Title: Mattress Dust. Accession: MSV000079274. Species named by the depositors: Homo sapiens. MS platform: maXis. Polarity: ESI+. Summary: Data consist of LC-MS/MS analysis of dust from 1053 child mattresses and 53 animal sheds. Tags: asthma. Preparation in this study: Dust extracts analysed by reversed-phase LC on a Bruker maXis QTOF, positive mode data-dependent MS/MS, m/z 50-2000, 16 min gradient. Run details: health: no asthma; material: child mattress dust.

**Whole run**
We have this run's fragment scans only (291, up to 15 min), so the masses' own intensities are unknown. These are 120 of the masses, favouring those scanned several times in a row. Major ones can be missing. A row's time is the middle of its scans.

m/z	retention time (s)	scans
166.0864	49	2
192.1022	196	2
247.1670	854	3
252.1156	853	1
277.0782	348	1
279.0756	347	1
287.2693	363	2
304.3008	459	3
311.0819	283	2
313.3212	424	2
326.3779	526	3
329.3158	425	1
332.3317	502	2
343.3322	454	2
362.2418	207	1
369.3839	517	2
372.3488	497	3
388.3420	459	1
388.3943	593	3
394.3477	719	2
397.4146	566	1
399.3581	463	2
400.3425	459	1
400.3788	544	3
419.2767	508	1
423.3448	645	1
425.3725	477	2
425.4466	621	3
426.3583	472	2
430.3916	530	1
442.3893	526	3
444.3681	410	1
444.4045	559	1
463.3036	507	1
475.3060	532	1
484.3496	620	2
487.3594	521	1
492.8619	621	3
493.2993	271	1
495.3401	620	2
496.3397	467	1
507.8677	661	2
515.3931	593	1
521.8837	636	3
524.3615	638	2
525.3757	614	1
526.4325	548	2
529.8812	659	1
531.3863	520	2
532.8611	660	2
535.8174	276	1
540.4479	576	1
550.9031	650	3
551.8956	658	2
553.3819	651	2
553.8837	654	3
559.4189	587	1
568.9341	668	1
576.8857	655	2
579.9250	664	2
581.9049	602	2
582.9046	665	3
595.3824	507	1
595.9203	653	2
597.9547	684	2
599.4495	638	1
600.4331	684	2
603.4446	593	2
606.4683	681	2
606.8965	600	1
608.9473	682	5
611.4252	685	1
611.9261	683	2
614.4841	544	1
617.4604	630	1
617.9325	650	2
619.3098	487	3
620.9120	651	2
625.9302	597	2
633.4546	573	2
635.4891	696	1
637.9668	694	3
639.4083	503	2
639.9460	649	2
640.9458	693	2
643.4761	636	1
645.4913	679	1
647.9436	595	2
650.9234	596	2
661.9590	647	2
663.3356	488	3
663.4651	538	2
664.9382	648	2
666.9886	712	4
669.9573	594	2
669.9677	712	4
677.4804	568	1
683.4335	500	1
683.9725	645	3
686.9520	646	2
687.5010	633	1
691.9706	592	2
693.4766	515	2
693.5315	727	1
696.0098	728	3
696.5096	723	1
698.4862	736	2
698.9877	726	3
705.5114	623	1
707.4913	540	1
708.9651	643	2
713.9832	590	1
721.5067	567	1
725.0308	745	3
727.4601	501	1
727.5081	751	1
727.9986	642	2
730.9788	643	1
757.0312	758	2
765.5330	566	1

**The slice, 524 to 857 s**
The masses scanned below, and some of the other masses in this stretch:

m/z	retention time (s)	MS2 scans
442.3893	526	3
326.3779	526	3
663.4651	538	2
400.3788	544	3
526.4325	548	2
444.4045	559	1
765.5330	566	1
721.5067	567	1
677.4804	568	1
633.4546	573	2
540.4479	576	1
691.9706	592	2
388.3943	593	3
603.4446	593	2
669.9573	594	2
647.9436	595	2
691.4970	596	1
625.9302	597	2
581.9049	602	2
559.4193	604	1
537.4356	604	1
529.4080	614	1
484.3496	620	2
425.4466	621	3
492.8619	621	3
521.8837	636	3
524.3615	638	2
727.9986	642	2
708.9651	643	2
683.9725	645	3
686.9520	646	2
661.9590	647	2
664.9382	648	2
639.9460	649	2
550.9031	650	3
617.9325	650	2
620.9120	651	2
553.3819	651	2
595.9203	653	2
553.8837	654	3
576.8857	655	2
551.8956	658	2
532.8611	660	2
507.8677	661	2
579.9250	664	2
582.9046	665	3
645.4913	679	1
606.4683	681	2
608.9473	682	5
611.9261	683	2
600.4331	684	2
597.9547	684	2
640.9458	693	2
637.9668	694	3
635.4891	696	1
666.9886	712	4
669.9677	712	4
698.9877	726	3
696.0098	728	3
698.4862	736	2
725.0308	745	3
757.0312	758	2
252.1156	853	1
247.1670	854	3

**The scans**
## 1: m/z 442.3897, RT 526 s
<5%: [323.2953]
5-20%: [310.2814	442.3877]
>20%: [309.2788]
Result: Ion formula probably C26H52NO4+. A better scan would help confirm this. Estimated probability 0.87.

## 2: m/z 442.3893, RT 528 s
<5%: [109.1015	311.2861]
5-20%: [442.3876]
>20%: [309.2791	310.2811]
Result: Ion formula probably C26H52NO4+. A better scan would help confirm this. Estimated probability 0.87.

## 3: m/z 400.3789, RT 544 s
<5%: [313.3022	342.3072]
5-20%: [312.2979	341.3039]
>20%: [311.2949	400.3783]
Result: Fragment formulas: 341.3039 C21H41O3+, 311.2949 C20H39O2+. Tentatively 2-hydroxyethyl-dimethyl-(2-octadecanoyloxyethyl)azanium, CCCCCCCCCCCCCCCCCC(=O)OCC[N+](C)(C)CCO or a related isomer (C24H50NO3, [M]+). Estimated probability 0.59.

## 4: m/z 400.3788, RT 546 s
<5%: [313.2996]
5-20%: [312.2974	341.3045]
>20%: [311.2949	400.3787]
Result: Peaks explained: 341.3045 C21H41O3+, 311.2949 C20H39O2+. Tentatively 2-hydroxyethyl-dimethyl-(2-octadecanoyloxyethyl)azanium, CCCCCCCCCCCCCCCCCC(=O)OCC[N+](C)(C)CCO or a related isomer (C24H50NO3, [M]+). Estimated probability 0.59.

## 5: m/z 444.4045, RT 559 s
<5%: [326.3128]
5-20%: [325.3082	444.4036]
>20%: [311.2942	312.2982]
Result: Ion formula probably C26H54NO4+. Estimated probability 0.68.
Possible structures for C26H54NO4 [M]+ (probability): 0.11 CCCCCCCCCCCCCCCCCC(=O)OCC[N+](C)(C)CCOCCO (in silico); 0.89 not listed

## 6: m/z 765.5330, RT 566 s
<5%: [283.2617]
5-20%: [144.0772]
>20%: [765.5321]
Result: Likely formula C38H78O13 ([M+Na]+, ion C38H78NaO13+). This ion alone may not settle the call. Estimated probability 0.85.

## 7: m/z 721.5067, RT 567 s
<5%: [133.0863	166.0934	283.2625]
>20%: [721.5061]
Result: Likely formula C36H74O12 ([M+Na]+, ion C36H74NaO12+). Estimated probability 0.88. Likely class: Organooxygen compounds. This ion alone may not settle the call.

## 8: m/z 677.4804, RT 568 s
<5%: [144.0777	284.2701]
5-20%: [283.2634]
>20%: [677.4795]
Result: Likely formula C34H70O11 ([M+Na]+, ion C34H70NaO11+). This ion alone may not settle the call. Estimated probability 0.90.

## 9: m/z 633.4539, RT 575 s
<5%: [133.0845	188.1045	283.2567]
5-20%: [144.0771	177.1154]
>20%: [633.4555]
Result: Likely formula C32H66O10 ([M+Na]+, ion C32H66NaO10+). This ion alone may not settle the call. Estimated probability 0.71.

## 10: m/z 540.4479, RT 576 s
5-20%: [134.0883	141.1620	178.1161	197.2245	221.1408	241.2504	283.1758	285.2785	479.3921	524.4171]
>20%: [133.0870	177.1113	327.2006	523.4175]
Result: Likely formula C28H58O8 ([M+NH4]+, ion C28H62NO8+). Estimated probability 0.85. Likely class: Organooxygen compounds. A better scan would help confirm this.
Possible structures for C28H58O8 [M+NH4]+ (probability): 0.36 CCCCCCCCCCCCCCOCCOCCOCCOCCOCCOCCOCCO; 0.64 not listed

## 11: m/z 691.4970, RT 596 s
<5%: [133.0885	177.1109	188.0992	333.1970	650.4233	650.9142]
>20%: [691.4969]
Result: Ion formula probably C35H72NaO11+. A better scan would help confirm this.

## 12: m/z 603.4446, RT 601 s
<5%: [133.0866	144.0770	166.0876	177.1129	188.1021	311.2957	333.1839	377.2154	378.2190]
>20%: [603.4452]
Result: Likely formula C31H64O9 ([M+Na]+, ion C31H64NaO9+). A better scan would help confirm this. Estimated probability 0.73.
Possible structures for C31H64O9 [M+Na]+ (probability): 0.20 CCCCCCCCCCCCCCCOCCOCCOCCOCCOCCOCCOCCOCCO; 0.12 CCCCCCCCCCCCCOCCOCCOCCOCCOCCOCCOCCOCCOCC; 0.03 CCCCCCCCCCCCOCC(C)OCC(C)OCC(C)OCCOCCOCCOCCOCCO; 0.65 not listed

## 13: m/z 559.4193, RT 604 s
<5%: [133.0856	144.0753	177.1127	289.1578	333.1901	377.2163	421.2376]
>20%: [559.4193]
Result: Assigned ions: 377.2163 C16H34NaO8+, 333.1901 C14H30NaO7+. Likely formula C29H60O8 ([M+Na]+, ion C29H60NaO8+). Estimated probability 0.72. Likely class: Organooxygen compounds.
Possible structures for C29H60O8 [M+Na]+ (probability): 0.36 CCCCCCCCCCCCCOCCOCCOCCOCCOCCOCCOCCOCC; 0.15 CCCCCCCCCCCCCCCOCCOCCOCCOCCOCCOCCOCCO; 0.04 CCCCCCCCCCCCOCCOCCOCCOCCOCCCCCOCCOCCO; 0.45 not listed

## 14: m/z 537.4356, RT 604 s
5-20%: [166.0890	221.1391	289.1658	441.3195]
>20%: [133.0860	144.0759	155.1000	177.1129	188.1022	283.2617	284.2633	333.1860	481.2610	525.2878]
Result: Elutes with scan 13, and the two masses fit one molecule, C29H60O8, as [M+Na]+ there and [M+H]+ here. So this ion is probably C29H61O8+.
Possible structures for C29H60O8 [M+H]+ (probability): 0.44 CCCCCCCCCCCCCCCOCCOCCOCCOCCOCCOCCOCCO; 0.04 CCCCCCCCCCCCCOCC(C)OCC(C)OCCOCCOCCOCCOCCO; 0.52 not listed

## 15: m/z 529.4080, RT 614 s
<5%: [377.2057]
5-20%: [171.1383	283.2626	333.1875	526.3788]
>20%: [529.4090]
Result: Likely formula C28H58O7 ([M+Na]+, ion C28H58NaO7+). This ion alone may not settle the call. Estimated probability 0.71.

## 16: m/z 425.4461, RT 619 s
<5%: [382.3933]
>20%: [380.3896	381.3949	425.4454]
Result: Tentatively N-[3-(dimethylamino)propyl]docosanamide, CCCCCCCCCCCCCCCCCCCCCC(=O)NCCCN(C)C or a related isomer (C27H56N2O, [M+H]+). Estimated probability 0.62. Likely class: Fatty Acyls.

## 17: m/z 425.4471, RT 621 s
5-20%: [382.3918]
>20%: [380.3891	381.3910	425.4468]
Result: Tentatively N-[3-(dimethylamino)propyl]docosanamide, CCCCCCCCCCCCCCCCCCCCCC(=O)NCCCN(C)C or a related isomer (C27H56N2O, [M+H]+). Estimated probability 0.62. Likely class: Fatty Acyls.

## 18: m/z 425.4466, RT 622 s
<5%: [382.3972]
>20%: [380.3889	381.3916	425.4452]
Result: Tentatively N-[3-(dimethylamino)propyl]docosanamide, CCCCCCCCCCCCCCCCCCCCCC(=O)NCCCN(C)C or a related isomer (C27H56N2O, [M+H]+). Estimated probability 0.62. Likely class: Fatty Acyls.

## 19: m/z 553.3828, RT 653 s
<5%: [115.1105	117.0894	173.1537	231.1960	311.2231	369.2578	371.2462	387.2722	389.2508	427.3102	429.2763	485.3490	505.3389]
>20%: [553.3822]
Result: Candidate ion formulas, none certain: C30H53N2O7+ 0.11.

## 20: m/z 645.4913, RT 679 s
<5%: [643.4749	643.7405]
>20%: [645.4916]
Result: Ion formula probably C34H70NaO9+. This ion alone may not settle the call.

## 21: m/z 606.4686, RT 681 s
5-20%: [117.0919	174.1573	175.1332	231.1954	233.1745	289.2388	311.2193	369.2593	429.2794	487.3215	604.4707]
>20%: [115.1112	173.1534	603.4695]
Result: Candidate ion formulas, none certain: C36H64NO6+ 0.11.

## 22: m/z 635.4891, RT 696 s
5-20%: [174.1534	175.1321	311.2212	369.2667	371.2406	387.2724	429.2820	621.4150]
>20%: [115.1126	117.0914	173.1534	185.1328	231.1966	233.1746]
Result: Candidate ion formulas, none certain: C38H67O7+ 0.62. The first would be C38H66O7 as [M+H]+. Assuming C38H67O7+: peaks explained: 231.1966 C13H27O3+, 173.1534 C10H21O2+, 115.1126 C7H15O+.

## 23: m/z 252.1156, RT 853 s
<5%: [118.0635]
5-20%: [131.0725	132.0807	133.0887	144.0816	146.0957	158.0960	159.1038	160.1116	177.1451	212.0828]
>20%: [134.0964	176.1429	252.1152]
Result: Candidate ion formulas, none certain: C12H18N3OS+ 0.26.

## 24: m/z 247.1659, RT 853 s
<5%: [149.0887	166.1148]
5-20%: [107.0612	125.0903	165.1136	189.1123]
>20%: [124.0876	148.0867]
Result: Fragment formulas: 148.0867 C8H10N3+, 124.0876 C6H10N3+. Ion formula probably C12H19N6+. Estimated probability 0.74.

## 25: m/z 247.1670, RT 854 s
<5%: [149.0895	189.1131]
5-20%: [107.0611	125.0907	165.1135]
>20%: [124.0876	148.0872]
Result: Ion formula probably C12H19N6+. Estimated probability 0.74.

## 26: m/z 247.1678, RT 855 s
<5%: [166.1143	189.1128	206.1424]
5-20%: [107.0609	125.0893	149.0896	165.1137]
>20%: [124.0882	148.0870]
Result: Assigned product ions: 148.0870 C8H10N3+, 124.0882 C6H10N3+, 107.0609 C6H7N2+. Ion formula probably C12H19N6+. Estimated probability 0.74.

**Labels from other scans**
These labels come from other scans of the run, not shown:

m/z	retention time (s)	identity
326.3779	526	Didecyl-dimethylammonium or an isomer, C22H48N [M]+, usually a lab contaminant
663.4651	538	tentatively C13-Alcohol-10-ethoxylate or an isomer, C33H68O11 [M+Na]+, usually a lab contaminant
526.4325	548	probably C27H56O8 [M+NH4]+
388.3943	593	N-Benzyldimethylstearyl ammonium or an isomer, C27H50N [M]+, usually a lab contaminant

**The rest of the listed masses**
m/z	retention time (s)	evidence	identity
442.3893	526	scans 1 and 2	tentatively C26H52NO4+
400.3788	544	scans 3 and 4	tentatively 2-hydroxyethyl-dimethyl-(2-octadecanoyloxyethyl)azanium or an isomer, C24H50NO3 [M]+, usually a lab contaminant
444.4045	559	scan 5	tentatively C26H54NO4+
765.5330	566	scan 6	probably C38H78O13 [M+Na]+
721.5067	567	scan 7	probably C36H74O12 [M+Na]+
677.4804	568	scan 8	probably C34H70O11 [M+Na]+
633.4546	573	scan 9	probably C32H66O10 [M+Na]+
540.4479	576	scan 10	probably C28H58O8 [M+NH4]+
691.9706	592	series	likely a PEG-type polymer or detergent, one of a series 44.026 Da apart in neutral mass
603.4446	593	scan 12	probably C31H64O9 [M+Na]+
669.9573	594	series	likely a PEG-type polymer or detergent, one of a series 44.026 Da apart in neutral mass
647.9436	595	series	likely a PEG-type polymer or detergent, one of a series 44.026 Da apart in neutral mass
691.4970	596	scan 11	tentatively C35H72NaO11+
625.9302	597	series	likely a PEG-type polymer or detergent, one of a series 44.026 Da apart in neutral mass
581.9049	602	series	likely a PEG-type polymer or detergent, one of a series 44.026 Da apart in neutral mass
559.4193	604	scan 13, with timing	probably [M+Na]+ of the molecule that gives 537.4356 (C29H60O8)
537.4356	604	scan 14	probably C29H60O8 [M+H]+
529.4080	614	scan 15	probably C28H58O7 [M+Na]+
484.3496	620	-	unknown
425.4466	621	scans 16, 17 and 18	tentatively N-[3-(dimethylamino)propyl]docosanamide or an isomer, C27H56N2O [M+H]+, usually a lab contaminant
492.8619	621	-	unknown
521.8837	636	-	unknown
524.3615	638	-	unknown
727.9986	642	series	likely a PEG-type polymer or detergent, one of a series 44.026 Da apart in neutral mass
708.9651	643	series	likely a PEG-type polymer or detergent, one of a series 44.026 Da apart in neutral mass
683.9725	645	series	likely a PEG-type polymer or detergent, one of a series 44.026 Da apart in neutral mass
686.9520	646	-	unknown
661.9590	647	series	likely a PEG-type polymer or detergent, one of a series 44.026 Da apart in neutral mass
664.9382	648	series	likely a PEG-type polymer or detergent, one of a series 44.026 Da apart in neutral mass
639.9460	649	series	likely a PEG-type polymer or detergent, one of a series 44.026 Da apart in neutral mass
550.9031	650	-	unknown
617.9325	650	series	likely a PEG-type polymer or detergent, one of a series 44.026 Da apart in neutral mass
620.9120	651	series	likely a PEG-type polymer or detergent, one of a series 44.026 Da apart in neutral mass
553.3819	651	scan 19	unknown
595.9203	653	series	likely a PEG-type polymer or detergent, one of a series 44.026 Da apart in neutral mass
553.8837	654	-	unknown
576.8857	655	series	likely a PEG-type polymer or detergent, one of a series 44.026 Da apart in neutral mass
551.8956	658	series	likely a PEG-type polymer or detergent, one of a series 44.026 Da apart in neutral mass
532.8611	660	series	likely a PEG-type polymer or detergent, one of a series 44.026 Da apart in neutral mass
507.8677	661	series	likely a PEG-type polymer or detergent, one of a series 44.026 Da apart in neutral mass
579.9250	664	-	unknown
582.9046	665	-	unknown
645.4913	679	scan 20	tentatively C34H70NaO9+
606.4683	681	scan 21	unknown
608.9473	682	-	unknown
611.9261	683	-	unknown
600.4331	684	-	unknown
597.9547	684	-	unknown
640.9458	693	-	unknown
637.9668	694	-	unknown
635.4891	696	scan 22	unknown
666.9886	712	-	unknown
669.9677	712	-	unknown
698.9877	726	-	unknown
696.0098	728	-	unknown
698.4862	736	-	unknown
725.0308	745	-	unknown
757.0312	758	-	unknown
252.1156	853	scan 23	unknown
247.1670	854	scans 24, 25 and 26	tentatively C12H19N6+

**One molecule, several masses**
- At 604 s, 2 masses probably come from one molecule, C29H60O8: 537.4356 [M+H]+ and 559.4193 [M+Na]+.